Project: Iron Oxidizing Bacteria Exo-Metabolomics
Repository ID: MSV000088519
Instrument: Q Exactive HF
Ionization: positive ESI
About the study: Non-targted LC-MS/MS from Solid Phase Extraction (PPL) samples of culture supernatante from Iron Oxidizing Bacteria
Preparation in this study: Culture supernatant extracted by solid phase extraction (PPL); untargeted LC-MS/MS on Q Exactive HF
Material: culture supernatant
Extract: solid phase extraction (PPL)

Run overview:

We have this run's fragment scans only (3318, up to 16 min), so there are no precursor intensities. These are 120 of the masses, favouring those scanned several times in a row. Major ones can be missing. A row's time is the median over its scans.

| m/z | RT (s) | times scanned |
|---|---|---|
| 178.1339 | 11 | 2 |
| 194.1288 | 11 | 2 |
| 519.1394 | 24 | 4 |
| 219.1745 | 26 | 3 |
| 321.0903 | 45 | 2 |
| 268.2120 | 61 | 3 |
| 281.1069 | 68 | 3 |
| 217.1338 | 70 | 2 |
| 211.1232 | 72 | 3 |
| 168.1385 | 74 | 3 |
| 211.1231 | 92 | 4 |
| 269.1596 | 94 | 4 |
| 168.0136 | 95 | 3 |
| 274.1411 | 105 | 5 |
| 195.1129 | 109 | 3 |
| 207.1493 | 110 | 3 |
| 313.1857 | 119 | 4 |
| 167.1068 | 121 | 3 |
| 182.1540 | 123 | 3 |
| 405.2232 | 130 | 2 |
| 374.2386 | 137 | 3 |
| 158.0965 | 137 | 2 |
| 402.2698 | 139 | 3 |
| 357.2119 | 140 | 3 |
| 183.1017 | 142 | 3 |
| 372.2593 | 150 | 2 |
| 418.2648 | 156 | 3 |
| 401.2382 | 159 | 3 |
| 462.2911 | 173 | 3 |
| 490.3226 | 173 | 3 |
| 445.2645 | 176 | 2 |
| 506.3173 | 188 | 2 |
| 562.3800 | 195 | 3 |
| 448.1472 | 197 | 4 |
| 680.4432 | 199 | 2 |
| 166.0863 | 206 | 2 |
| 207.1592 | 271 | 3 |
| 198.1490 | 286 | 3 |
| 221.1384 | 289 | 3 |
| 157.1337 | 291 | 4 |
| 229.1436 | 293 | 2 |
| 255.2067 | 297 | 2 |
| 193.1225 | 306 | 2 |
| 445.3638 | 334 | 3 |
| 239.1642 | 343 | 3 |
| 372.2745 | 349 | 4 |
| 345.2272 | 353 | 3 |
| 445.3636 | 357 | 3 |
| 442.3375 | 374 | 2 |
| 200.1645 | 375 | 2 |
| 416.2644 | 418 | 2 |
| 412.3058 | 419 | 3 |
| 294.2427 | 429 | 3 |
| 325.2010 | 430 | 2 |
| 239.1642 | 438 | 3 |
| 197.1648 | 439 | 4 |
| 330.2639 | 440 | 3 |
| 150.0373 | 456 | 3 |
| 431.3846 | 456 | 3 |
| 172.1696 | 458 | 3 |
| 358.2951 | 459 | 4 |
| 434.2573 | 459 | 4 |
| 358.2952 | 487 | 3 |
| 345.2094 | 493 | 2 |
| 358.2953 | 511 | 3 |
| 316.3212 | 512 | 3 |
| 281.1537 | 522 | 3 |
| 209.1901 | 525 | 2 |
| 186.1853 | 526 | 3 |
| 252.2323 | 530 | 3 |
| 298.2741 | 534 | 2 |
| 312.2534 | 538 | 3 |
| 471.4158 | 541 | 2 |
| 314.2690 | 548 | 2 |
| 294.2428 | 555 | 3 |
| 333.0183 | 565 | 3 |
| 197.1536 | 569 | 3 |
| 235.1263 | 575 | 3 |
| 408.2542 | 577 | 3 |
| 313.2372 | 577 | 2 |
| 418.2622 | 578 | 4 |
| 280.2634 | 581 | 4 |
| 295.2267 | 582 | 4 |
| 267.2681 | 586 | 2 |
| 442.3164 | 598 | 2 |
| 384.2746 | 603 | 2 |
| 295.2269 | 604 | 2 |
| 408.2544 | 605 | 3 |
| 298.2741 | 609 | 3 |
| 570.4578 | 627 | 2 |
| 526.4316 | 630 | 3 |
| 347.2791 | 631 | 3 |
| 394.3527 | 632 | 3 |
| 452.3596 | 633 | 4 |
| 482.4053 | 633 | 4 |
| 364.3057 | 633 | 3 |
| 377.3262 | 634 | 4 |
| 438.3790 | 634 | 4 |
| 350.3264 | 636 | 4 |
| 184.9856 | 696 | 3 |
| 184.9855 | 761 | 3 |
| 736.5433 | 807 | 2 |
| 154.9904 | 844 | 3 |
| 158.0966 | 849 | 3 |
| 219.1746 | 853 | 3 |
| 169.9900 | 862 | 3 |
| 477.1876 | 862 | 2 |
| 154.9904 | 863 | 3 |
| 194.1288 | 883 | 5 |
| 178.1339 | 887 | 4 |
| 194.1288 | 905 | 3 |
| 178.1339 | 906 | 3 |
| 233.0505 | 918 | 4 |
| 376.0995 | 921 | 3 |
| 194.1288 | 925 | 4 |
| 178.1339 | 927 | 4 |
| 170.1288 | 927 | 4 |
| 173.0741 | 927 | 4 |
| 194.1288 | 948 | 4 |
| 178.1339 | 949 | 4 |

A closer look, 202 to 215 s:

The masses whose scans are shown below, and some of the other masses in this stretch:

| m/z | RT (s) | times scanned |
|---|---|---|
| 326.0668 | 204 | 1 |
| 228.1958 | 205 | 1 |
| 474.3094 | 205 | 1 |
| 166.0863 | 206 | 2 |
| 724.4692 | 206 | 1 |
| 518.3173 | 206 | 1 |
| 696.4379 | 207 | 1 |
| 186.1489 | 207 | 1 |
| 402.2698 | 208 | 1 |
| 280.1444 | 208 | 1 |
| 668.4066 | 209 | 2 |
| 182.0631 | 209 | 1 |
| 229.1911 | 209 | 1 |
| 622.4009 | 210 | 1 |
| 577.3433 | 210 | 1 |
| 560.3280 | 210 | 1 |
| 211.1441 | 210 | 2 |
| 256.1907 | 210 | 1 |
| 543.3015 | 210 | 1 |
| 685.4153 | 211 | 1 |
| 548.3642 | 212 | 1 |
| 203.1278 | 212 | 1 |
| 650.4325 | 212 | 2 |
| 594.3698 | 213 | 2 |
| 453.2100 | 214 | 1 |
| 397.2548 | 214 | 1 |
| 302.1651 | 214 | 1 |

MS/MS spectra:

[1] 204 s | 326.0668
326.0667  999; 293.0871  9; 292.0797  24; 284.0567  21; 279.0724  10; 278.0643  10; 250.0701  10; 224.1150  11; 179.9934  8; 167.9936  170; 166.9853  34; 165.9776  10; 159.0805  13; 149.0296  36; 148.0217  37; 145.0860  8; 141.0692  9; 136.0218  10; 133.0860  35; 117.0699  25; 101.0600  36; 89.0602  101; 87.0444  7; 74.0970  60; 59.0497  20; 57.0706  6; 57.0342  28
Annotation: Tentative composition C18H16NOS2+. Confidence 0.56.
Fragment ions: 57.0342: C3H5O+ | 59.0497: C3H7O+ | 117.0699: C9H9+ | 136.0218: C7H6NS+ (loss of C11H10OS) | 148.0217: C8H6NS+ (loss of C10H10OS) | 149.0296: C8H7NS+• | 159.0805: C11H11O+ (loss of C7H5NS2) | 165.9776: C7H4NS2+ (loss of C11H12O) | 167.9936: C7H6NS2+ (loss of C11H10O) | 179.9934: C8H6NS2+ (loss of C10H10O) | 250.0701: C16H12NS+ (loss of C2H4OS) | 278.0643: C17H12NOS+ (loss of CH4S) | 284.0567: C16H14NS2+ (loss of C2H2O) | 292.0797: C18H14NOS+ (loss of H2S) | 326.0667: C18H16NOS2+ precursor

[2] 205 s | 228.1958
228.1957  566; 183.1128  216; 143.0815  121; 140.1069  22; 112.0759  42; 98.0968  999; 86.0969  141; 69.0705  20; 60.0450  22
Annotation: Ion C13H26NO2+, likely [M+H]+ of C13H25NO2; structure open. Confidence 0.85.
Fragment ions: 86.0969: C5H12N+ (loss of C8H14O2) | 98.0968: C6H12N+ (loss of C7H14O2) | 112.0759: C6H10NO+ (loss of C7H16O) | 228.1957: C13H26NO2+ precursor
Possible structures for C13H25NO2 [M+H]+ (probability): hexyl 1-aminocyclohexane-1-carboxylate, CCCCCCOC(=O)C1(N)CCCCC1 10% | hexyl azepane-2-carboxylate, CCCCCCOC(=O)C1CCCCCN1 7% | none of these 83%

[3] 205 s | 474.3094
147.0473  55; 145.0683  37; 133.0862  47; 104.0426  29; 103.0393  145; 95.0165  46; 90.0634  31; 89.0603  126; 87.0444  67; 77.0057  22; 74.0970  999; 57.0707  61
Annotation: By mass alone: 103.0393 C4H7O3+, 89.0603 C4H9O2+, 87.0444 C4H7O2+, 74.0970 C4H12N+.

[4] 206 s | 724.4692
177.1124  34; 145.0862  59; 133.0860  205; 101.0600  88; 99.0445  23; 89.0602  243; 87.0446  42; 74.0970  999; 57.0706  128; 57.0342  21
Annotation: By mass alone: 145.0862 C7H13O3+, 133.0860 C6H13O3+, 101.0600 C5H9O2+, 89.0602 C4H9O2+, 74.0970 C4H12N+, 57.0706 C4H9+.

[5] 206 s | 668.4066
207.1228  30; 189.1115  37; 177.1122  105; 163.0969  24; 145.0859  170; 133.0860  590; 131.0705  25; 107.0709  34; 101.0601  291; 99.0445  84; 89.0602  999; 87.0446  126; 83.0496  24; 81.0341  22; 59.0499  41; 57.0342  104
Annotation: Ion C28H62NO16+, likely [M+NH4]+ of C28H58O16; structure open. Confidence 0.96.
Fragment ions: 57.0342: C3H5O+ | 59.0499: C3H7O+ | 87.0446: C4H7O2+ | 89.0602: C4H9O2+ | 99.0445: C5H7O2+ | 101.0601: C5H9O2+ | 133.0860: C6H13O3+ | 145.0859: C7H13O3+ | 177.1122: C8H17O4+

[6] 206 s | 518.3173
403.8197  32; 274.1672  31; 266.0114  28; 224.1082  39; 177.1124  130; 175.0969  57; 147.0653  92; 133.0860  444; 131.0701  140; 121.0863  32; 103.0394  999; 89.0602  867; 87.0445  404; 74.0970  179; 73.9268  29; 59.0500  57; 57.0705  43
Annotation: Ion C22H48NO12+, likely [M+NH4]+ of C22H44O12; structure open. Confidence 0.91. Likely class: Carboxylic acids and derivatives.
Fragment ions: 57.0705: C4H9+ | 59.0500: C3H7O+ | 87.0445: C4H7O2+ | 89.0602: C4H9O2+ | 103.0394: C4H7O3+ | 131.0701: C6H11O3+ | 133.0860: C6H13O3+ | 147.0653: C6H11O4+ | 175.0969: C8H15O4+ | 177.1124: C8H17O4+
Possible structures for C22H44O12 [M+NH4]+ (probability): CCOC(=O)COCCOCCOCCOCCOCCOCCOCCOCCOCCO (in silico) 20% | COC(=O)CCOCCOCCOCCOCCOCCOCCOCCOCCOCCO 3% | none of these 77%

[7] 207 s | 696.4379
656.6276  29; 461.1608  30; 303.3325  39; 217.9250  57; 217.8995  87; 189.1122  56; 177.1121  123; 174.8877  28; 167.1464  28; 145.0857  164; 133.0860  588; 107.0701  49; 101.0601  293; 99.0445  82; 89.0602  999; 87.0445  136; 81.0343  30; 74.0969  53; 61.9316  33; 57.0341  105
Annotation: [M+NH4]+ of C30H62O16; probably HO-PEG15-OH, OCCOCCOCCOCCOCCOCCOCCOCCOCCOCCOCCOCCOCCOCCOCCO or a near isomer. Confidence 0.87. Likely class: Organooxygen compounds.
Fragment ions: 57.0341: C3H5O+ | 87.0445: C4H7O2+ | 89.0602: C4H9O2+ | 99.0445: C5H7O2+ | 101.0601: C5H9O2+ | 107.0701: C4H11O3+ | 133.0860: C6H13O3+ | 145.0857: C7H13O3+ | 177.1121: C8H17O4+ | 189.1122: C9H17O4+
Possible structures for C30H62O16 [M+NH4]+ (probability): HO-PEG15-OH, OCCOCCOCCOCCOCCOCCOCCOCCOCCOCCOCCOCCOCCOCCOCCO 42% | none of these 58%

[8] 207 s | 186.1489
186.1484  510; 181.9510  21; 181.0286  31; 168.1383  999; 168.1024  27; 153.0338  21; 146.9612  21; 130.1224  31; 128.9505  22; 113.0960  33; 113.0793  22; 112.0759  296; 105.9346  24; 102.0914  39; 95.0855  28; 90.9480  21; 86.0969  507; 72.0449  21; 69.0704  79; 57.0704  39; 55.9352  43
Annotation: Ion C10H20NO2+, likely [M+H]+ of C10H19NO2; structure open. Confidence 0.95.
Fragment ions: 69.0704: C5H9+ (loss of C5H11NO2) | 86.0969: C5H12N+ (loss of C5H8O2) | 112.0759: C6H10NO+ (loss of C4H10O) | 168.1383: C10H18NO+ (loss of H2O) | 186.1484: C10H20NO2+ precursor

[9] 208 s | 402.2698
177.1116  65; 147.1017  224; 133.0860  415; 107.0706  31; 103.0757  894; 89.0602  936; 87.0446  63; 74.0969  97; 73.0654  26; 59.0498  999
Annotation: [M+NH4]+ of C17H36O9; best candidate, uncertain: COCCOCCOCCOCCOCCOCCOCCOCCO. Confidence 0.70. Likely class: Organooxygen compounds.
Fragment ions: 59.0498: C3H7O+ | 87.0446: C4H7O2+ | 89.0602: C4H9O2+ | 103.0757: C5H11O2+ | 133.0860: C6H13O3+ | 147.1017: C7H15O3+
Possible structures for C17H36O9 [M+NH4]+ (probability): COCCOCCOCCOCCOCCOCCOCCOCCO 70% | none of these 30%

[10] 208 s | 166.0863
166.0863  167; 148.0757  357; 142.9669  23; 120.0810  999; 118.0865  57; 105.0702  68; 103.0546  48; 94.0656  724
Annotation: [M+H]+ of 2-Hydroxy-N-phenylpropanamide (C9H11NO2); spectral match. c1cccc(NC(=O)C(C)O)c1.
Fragment ions: 94.0656: C6H8N+ (loss of C3H4O2) | 103.0546: C8H7+ (loss of CH5NO2) | 105.0702: C8H9+ (loss of CH3NO2) | 120.0810: C8H10N+ (loss of CH2O2) | 148.0757: C9H10NO+ (loss of H2O) | 166.0863: C9H12NO2+ precursor

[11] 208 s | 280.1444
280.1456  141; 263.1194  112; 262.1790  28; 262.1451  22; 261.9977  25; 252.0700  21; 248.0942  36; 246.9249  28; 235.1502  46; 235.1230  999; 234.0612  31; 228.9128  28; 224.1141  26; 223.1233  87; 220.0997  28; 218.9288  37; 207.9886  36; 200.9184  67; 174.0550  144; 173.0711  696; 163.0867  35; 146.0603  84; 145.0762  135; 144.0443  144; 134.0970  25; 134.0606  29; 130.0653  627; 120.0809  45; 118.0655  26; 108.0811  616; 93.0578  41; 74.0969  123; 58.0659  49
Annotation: The ion is C17H18N3O+. Confidence 0.99.
Fragment ions: 58.0659: C3H8N+ | 108.0811: C7H10N+ (loss of C10H8N2O) | 120.0809: C8H10N+ (loss of C9H8N2O) | 130.0653: C9H8N+ (loss of C8H10N2O) | 144.0443: C9H6NO+ (loss of C8H12N2) | 145.0762: C9H9N2+ (loss of C8H9NO) | 146.0603: C9H8NO+ (loss of C8H10N2) | 173.0711: C10H9N2O+ (loss of C7H9N) | 223.1233: C15H15N2+ (loss of C2H3NO) | 235.1230: C16H15N2+ (loss of CH3NO) | 263.1194: C17H15N2O+ (loss of NH3) | 280.1456: C17H18N3O+ precursor

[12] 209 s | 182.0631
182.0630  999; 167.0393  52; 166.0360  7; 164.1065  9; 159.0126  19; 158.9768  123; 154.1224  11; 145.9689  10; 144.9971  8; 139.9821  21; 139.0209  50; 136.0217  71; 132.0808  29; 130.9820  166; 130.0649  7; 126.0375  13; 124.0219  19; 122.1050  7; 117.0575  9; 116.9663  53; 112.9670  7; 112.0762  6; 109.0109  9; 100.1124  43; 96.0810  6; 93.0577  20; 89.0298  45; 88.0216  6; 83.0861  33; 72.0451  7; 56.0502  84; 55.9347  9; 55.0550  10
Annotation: Precursor loses C2H6O to 136.0217. By mass alone: 132.0808 C9H10N+, 83.0861 C6H11+.

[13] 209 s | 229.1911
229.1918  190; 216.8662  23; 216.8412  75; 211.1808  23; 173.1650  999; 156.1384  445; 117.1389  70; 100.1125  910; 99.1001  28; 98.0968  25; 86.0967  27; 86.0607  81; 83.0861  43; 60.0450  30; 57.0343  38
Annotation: [M+H]+ of C12H24N2O2, probably N-[6-(propanoylamino)hexyl]propanamide, CCC(=O)NCCCCCCNC(=O)CC. Confidence 0.74. Likely class: Carboxylic acids and derivatives.
Fragment ions: 83.0861: C6H11+ (loss of C6H14N2O2) | 86.0607: C4H8NO+ (loss of C8H17NO) | 100.1125: C6H14N+ (loss of C6H11NO2) | 117.1389: C6H17N2+ (loss of C6H8O2) | 156.1384: C9H18NO+ (loss of C3H7NO) | 173.1650: C9H21N2O+ (loss of C3H4O) | 229.1918: C12H25N2O2+ precursor
Possible structures for C12H24N2O2 [M+H]+ (probability): N-[6-(propanoylamino)hexyl]propanamide, CCC(=O)NCCCCCCNC(=O)CC 74% | none of these 26%

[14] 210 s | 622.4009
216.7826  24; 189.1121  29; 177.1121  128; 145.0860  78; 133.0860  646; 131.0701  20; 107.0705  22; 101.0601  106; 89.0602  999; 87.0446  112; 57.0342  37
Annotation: Ion C27H60NO14+, likely [M+NH4]+ of C27H56O14; structure open. Confidence 0.86. Likely class: Organooxygen compounds.
Fragment ions: 87.0446: C4H7O2+ | 89.0602: C4H9O2+ | 101.0601: C5H9O2+ | 133.0860: C6H13O3+ | 145.0860: C7H13O3+ | 177.1121: C8H17O4+
Possible structures for C27H56O14 [M+NH4]+ (probability): COCCOCCOCCOCCOCCOCCOCCOCCOCCOCCOCCOCCOCCO 24% | OCCOCCOCCOCCOCCOCCOCCCOCCOCCOCCOCCOCCOCCO (in silico) 4% | CC(COCCOCCOCCOCCOCCOCCO)OCCOCCOCCOCCOCCOCCO (in silico) 3% | CC(O)COCCOCCOCCOCCOCCOCCOCCOCCOCCOCCOCCOCCO (in silico) 3% | none of these 66%

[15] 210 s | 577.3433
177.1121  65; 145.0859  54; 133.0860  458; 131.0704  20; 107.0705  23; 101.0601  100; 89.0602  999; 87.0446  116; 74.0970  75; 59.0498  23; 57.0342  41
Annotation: The ion is C25H53O14+. Confidence 0.95.
Fragment ions: 57.0342: C3H5O+ | 87.0446: C4H7O2+ | 89.0602: C4H9O2+ | 101.0601: C5H9O2+ | 133.0860: C6H13O3+ | 145.0859: C7H13O3+ | 177.1121: C8H17O4+

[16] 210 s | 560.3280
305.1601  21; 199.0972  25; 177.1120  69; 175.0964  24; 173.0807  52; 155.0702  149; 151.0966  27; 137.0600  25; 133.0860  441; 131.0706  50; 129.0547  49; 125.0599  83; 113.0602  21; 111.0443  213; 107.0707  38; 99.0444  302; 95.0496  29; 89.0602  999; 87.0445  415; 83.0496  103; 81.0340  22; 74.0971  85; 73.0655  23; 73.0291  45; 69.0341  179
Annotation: Ion C24H50NO13+, likely [M+NH4]+ of C24H46O13; structure open. Confidence 0.98.
Fragment ions: 69.0341: C4H5O+ | 73.0291: C3H5O2+ | 83.0496: C5H7O+ | 87.0445: C4H7O2+ | 89.0602: C4H9O2+ | 99.0444: C5H7O2+ | 111.0443: C6H7O2+ | 125.0599: C7H9O2+ | 129.0547: C6H9O3+ | 131.0706: C6H11O3+ | 133.0860: C6H13O3+ | 155.0702: C8H11O3+ | 173.0807: C8H13O4+ | 177.1120: C8H17O4+

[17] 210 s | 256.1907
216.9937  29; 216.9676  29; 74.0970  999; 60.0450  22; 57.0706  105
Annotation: The ion is C14H26NO3+. Confidence 0.99.
Fragment ions: 57.0706: C4H9+ (loss of C10H17NO3) | 74.0970: C4H12N+ (loss of C10H14O3)

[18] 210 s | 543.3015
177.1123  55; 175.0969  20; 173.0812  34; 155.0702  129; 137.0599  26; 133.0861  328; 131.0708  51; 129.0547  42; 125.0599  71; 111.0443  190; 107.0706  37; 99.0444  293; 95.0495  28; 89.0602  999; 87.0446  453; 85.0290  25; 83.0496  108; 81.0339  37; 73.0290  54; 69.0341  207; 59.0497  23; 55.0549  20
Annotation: Elutes with scan 16, and the two masses fit one molecule, C24H46O13, as [M+NH4]+ there and [M+H]+ here. So this ion is probably C24H47O13+.
Fragment ions: 69.0341: C4H5O+ | 73.0290: C3H5O2+ | 83.0496: C5H7O+ | 87.0446: C4H7O2+ | 89.0602: C4H9O2+ | 99.0444: C5H7O2+ | 111.0443: C6H7O2+ | 125.0599: C7H9O2+ | 129.0547: C6H9O3+ | 131.0708: C6H11O3+ | 133.0861: C6H13O3+ | 155.0702: C8H11O3+ | 177.1123: C8H17O4+

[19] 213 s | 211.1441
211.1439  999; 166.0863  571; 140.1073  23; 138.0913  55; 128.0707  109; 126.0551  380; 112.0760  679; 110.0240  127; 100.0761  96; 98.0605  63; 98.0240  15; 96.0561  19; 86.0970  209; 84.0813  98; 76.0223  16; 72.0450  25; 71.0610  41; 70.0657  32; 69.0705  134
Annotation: Ion C11H19N2O2+, likely [M+H]+ of C11H18N2O2; structure open. Confidence 0.90.
Fragment ions: 69.0705: C5H9+ (loss of C6H10N2O2) | 70.0657: C4H8N+ (loss of C7H11NO2) | 71.0610: C3H7N2+ (loss of C8H12O2) | 84.0813: C5H10N+ (loss of C6H9NO2) | 86.0970: C5H12N+ (loss of C6H7NO2) | 98.0605: C5H8NO+ (loss of C6H11NO) | 100.0761: C5H10NO+ (loss of C6H9NO) | 110.0240: C5H4NO2+ (loss of C6H15N) | 112.0760: C6H10NO+ (loss of C5H9NO) | 126.0551: C6H8NO2+ (loss of C5H11N) | 128.0707: C6H10NO2+ (loss of C5H9N) | 138.0913: C8H12NO+ (loss of C3H7NO) | 166.0863: C9H12NO2+ (loss of C2H7N) | 211.1439: C11H19N2O2+ precursor

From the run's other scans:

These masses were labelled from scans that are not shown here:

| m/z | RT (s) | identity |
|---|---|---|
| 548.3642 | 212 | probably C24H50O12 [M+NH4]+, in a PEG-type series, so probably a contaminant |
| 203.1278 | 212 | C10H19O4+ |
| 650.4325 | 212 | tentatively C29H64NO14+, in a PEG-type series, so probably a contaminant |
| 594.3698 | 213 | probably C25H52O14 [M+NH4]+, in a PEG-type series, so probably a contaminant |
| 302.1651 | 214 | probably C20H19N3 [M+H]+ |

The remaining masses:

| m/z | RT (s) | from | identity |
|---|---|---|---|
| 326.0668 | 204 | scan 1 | tentatively C18H16NOS2+ |
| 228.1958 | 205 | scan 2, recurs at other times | probably C13H25NO2 [M+H]+ (perhaps background, or a peak's tail) |
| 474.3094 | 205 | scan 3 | unknown |
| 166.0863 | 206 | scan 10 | putatively 2-Hydroxy-N-phenylpropanamide, C9H11NO2 [M+H]+ |
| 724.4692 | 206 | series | likely an ethoxylated polymer, one of a series 44.026 Da apart in neutral mass |
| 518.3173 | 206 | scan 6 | probably C22H44O12 [M+NH4]+ |
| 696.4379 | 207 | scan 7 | likely HO-PEG15-OH or an isomer, C30H62O16 [M+NH4]+, usually a lab contaminant |
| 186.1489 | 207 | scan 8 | probably C10H19NO2 [M+H]+ |
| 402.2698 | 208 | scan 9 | tentatively COCCOCCOCCOCCOCCOCCOCCOCCO, C17H36O9 [M+NH4]+, usually a lab contaminant |
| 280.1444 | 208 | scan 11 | C17H18N3O+ |
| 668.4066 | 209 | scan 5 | probably C28H58O16 [M+NH4]+, in a PEG-type series, so probably a contaminant |
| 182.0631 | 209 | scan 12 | unknown |
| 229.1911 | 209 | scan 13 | likely N-[6-(propanoylamino)hexyl]propanamide, C12H24N2O2 [M+H]+ |
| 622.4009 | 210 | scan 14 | probably C27H56O14 [M+NH4]+, in a PEG-type series, so probably a contaminant |
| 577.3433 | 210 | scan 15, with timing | probably [M+H]+ of the molecule that gives 594.3698 (C25H52O14), in a PEG-type series, so probably a contaminant |
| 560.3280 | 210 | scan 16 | probably C24H46O13 [M+NH4]+, in a PEG-type series, so probably a contaminant |
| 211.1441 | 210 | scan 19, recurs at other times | probably C11H18N2O2 [M+H]+ (perhaps background, or a peak's tail) |
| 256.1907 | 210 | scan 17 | C14H26NO3+ |
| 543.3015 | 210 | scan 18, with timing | probably [M+H]+ of the molecule that gives 560.3280 (C24H46O13), in a PEG-type series, so probably a contaminant |
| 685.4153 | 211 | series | likely an ethoxylated polymer, one of a series 44.026 Da apart in neutral mass |
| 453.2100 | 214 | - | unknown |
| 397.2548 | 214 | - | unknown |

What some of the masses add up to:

- At 210 s, 2 masses probably come from one molecule, C24H46O13, in a PEG-type series, so probably a contaminant: 560.3280 [M+NH4]+ and 543.3015 [M+H]+.
- At 213 s, 2 masses probably come from one molecule, C25H52O14, in a PEG-type series, so probably a contaminant: 594.3698 [M+NH4]+ and 577.3433 [M+H]+.